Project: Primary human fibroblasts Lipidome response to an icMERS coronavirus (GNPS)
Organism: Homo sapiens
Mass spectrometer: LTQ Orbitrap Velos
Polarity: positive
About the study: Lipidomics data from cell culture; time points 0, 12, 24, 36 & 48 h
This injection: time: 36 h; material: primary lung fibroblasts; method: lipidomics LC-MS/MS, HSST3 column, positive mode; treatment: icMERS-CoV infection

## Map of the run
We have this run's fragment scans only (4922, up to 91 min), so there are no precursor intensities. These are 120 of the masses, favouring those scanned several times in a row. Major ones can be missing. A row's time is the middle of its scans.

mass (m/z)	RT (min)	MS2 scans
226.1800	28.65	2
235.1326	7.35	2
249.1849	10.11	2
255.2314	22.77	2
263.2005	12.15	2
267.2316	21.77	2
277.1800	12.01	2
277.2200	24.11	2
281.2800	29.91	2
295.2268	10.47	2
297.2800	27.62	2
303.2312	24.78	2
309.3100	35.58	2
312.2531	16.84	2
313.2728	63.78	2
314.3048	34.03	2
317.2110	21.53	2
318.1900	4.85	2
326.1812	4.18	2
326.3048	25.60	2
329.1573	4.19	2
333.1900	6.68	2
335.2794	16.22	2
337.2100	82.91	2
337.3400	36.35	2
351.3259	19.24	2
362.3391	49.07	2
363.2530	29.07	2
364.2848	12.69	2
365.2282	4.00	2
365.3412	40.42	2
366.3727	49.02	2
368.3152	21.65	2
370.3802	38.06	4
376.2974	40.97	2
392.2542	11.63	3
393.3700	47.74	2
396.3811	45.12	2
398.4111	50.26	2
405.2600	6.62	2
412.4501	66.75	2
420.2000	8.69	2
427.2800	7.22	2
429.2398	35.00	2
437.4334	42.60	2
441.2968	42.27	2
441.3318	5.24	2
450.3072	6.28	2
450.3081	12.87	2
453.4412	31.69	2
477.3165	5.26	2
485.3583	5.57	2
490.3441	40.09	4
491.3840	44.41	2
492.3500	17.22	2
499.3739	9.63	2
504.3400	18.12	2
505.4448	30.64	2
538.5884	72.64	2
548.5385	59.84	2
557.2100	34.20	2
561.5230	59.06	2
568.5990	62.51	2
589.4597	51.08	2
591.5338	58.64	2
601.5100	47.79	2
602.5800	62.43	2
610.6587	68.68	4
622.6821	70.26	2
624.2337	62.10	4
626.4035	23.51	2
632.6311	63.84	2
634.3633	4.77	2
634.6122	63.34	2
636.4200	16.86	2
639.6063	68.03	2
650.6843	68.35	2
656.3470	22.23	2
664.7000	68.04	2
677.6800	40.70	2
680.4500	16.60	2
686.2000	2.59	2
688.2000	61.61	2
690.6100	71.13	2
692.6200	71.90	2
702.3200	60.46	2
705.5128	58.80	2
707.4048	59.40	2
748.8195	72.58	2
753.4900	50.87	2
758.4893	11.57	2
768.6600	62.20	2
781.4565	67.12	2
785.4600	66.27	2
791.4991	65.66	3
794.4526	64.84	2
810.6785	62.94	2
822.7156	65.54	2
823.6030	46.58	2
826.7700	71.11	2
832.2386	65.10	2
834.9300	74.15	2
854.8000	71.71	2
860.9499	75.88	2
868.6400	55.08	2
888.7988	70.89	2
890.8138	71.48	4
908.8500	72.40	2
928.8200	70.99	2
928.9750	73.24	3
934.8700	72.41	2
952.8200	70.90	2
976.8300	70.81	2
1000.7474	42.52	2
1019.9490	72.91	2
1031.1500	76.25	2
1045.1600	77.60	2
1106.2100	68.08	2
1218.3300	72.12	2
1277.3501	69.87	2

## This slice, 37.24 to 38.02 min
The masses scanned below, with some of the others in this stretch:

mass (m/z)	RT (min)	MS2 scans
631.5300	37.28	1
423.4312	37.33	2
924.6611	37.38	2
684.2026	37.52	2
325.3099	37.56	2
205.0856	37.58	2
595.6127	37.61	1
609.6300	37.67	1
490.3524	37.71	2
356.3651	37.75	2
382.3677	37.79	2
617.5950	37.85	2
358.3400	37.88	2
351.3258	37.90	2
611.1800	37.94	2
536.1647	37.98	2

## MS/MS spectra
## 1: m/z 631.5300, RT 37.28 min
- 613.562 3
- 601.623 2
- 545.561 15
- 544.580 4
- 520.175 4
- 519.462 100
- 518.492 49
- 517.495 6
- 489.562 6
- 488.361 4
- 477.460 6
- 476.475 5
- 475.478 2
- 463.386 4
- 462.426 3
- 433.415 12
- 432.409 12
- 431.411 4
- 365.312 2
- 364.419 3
Likely inorganic or metal-containing ion. A better scan would help confirm this. Confidence 0.73.

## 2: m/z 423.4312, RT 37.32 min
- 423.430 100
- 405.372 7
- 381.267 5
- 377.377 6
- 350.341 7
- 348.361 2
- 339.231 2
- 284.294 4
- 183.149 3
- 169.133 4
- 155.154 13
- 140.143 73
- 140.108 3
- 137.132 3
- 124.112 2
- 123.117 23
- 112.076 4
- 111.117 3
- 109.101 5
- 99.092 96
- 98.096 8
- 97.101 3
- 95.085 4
C27H55N2O+; most likely C27H54N2O as [M+H]+. No structure assigned. Confidence 0.82.
Chance of each structure for C27H54N2O [M+H]+: N-(2,2,6,6-tetramethylpiperidin-4-yl)octadecanamide, CCCCCCCCCCCCCCCCCC(=O)NC1CC(C)(C)NC(C)(C)C1 0.38; not listed 0.62
Peaks: 98.096 C6H12N+; 99.092 C5H11N2+; 109.101 C8H13+; 112.076 C6H10NO+; 123.117 C9H15+; 140.143 C9H18N+; 155.154 C9H19N2+; 350.341 C23H44NO+ loss of C4H11N; 377.377 C26H49O+ loss of CH6N2; 423.430 C27H55N2O+ (precursor)

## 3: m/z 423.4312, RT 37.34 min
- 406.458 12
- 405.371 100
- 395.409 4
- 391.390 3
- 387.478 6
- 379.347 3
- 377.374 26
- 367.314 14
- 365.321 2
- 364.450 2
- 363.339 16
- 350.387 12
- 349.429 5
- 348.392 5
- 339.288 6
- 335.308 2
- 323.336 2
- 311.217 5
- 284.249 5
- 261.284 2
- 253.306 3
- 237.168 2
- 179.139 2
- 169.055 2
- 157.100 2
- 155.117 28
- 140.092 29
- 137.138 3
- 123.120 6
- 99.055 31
Ion formula probably C27H55N2O+. A better scan would help confirm this. Much of the strong signal is not assigned to this ion.

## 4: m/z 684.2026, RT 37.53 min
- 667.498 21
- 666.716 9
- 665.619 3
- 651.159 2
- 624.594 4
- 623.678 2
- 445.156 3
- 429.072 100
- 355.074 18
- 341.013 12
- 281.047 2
Likely siloxane background ion. A better scan would help confirm this. Confidence 0.93.

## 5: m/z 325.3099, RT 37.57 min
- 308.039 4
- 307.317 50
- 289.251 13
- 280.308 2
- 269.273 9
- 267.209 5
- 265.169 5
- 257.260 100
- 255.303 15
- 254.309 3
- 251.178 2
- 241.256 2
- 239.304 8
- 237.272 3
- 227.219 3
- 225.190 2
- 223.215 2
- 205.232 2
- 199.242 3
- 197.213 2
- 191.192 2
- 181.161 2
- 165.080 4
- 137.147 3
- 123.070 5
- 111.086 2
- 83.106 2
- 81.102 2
Ion formula probably C21H41O2+. A better scan would help confirm this.

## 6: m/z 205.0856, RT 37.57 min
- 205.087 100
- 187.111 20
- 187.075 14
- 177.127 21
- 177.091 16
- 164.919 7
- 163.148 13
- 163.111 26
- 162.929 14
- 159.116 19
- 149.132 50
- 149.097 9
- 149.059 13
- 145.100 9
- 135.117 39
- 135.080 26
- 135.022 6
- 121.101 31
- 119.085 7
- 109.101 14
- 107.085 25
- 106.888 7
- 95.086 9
Ion formula C12H13O3+; adduct and structure open. A better scan would help confirm this.

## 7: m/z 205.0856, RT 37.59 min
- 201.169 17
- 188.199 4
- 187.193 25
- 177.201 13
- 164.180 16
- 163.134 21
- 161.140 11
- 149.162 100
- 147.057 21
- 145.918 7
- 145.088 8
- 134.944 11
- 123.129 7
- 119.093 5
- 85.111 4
Ion formula C12H13O3+; adduct and structure open. A better scan would help confirm this. Much of the strong signal is not assigned to this ion.

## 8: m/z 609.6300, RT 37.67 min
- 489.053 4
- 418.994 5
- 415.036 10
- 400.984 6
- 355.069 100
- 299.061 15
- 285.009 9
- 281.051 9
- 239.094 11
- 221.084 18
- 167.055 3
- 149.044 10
Likely siloxane background ion. Confidence 0.95.

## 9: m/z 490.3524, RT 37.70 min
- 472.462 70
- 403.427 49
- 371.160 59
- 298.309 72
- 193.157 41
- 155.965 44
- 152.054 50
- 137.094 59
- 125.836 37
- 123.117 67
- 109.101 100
Ion formula probably C29H48NO5+. A better scan would help confirm this.

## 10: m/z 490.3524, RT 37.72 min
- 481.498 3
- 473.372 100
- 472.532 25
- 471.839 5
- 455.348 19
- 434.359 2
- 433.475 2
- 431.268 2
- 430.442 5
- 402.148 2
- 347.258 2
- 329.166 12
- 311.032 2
Ion formula probably C29H48NO5+. A better scan would help confirm this. Much of the strong signal is not assigned to this ion.

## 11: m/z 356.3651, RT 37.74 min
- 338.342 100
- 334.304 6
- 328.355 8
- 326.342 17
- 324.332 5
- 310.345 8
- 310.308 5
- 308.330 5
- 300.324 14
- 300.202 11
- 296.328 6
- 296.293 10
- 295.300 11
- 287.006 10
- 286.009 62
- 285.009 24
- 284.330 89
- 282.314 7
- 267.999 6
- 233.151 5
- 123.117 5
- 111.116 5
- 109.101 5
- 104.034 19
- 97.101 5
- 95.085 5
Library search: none. No confident formula. Low-mass fragments fit 111.116 C8H15+, 109.101 C8H13+, 104.034 C3H6NO3+, 97.101 C7H13+.

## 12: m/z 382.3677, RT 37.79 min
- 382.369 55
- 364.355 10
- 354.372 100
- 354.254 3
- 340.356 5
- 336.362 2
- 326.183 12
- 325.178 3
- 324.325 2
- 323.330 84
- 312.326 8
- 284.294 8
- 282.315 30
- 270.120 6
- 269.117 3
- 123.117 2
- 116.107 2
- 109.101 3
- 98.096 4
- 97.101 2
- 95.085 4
Ion formula probably C24H48NO2+. A better scan would help confirm this. Confidence 0.80.
Peaks: 98.096 C6H12N+; 282.315 C19H40N+; 284.294 C18H38NO+ loss of C6H10O; 312.326 C20H42NO+ loss of C4H6O; 323.330 C22H43O+ loss of C2H5NO; 340.356 C22H46NO+ loss of C2H2O; 354.372 C23H48NO+ loss of CO; 364.355 C24H46NO+ loss of H2O; 382.369 C24H48NO2+ (precursor)

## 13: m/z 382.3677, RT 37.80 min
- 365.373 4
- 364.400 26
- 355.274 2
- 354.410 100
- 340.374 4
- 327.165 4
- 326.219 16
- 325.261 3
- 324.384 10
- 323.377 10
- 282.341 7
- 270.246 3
Ion formula probably C24H48NO2+. A better scan would help confirm this. Much of the strong signal is not assigned to this ion.

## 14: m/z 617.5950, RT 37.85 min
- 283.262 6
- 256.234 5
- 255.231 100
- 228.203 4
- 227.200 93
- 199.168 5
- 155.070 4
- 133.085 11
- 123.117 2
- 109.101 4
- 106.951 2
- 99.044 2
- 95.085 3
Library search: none. Formula candidates: C40H77N2O2+ 0.33.

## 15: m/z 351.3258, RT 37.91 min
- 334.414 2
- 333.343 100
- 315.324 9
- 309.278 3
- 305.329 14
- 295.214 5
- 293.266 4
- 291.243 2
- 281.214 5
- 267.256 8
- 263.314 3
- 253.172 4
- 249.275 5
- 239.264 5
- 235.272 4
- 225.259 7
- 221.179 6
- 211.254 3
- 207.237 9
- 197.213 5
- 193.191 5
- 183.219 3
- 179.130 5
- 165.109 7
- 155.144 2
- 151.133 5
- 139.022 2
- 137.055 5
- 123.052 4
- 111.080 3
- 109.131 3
Ion formula C23H43O2+; adduct and structure open. A better scan would help confirm this. Much of the strong signal is not assigned to this ion.

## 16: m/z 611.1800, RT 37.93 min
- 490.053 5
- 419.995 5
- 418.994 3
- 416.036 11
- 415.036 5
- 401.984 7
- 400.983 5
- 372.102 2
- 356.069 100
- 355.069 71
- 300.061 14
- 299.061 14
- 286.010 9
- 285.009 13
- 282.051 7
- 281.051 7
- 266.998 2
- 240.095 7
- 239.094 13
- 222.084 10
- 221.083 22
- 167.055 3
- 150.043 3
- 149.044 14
Likely siloxane background ion. Confidence 0.95.

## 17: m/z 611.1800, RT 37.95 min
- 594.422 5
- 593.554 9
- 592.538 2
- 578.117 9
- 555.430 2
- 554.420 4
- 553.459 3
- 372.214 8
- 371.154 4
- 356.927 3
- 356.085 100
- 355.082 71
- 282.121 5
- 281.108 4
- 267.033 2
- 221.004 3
Likely siloxane background ion. A better scan would help confirm this. Confidence 0.93.

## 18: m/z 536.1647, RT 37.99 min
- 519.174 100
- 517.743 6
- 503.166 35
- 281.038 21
Likely siloxane background ion. A better scan would help confirm this. Confidence 0.93.

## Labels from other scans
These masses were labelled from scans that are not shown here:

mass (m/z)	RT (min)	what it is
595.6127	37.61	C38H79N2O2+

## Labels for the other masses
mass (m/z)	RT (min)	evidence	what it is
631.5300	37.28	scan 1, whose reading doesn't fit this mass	not assigned
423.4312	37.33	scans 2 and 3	probably C27H54N2O [M+H]+
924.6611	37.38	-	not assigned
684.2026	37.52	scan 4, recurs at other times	probably a siloxane background ion (perhaps background, or a peak's tail)
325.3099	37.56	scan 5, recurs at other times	tentatively C21H41O2+ (perhaps background, or a peak's tail)
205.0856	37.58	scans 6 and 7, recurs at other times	probably C12H13O3+ (perhaps background, or a peak's tail)
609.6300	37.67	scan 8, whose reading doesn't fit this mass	not assigned
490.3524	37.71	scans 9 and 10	tentatively C29H48NO5+
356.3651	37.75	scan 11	not assigned
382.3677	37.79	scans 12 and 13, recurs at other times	tentatively C24H48NO2+ (perhaps background, or a peak's tail)
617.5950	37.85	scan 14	not assigned
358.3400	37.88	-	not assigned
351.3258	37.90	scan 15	probably C23H43O2+ (the spectrum may be mixed)
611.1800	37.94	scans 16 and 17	probably a siloxane background ion
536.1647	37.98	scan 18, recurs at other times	probably a siloxane background ion (perhaps background, or a peak's tail)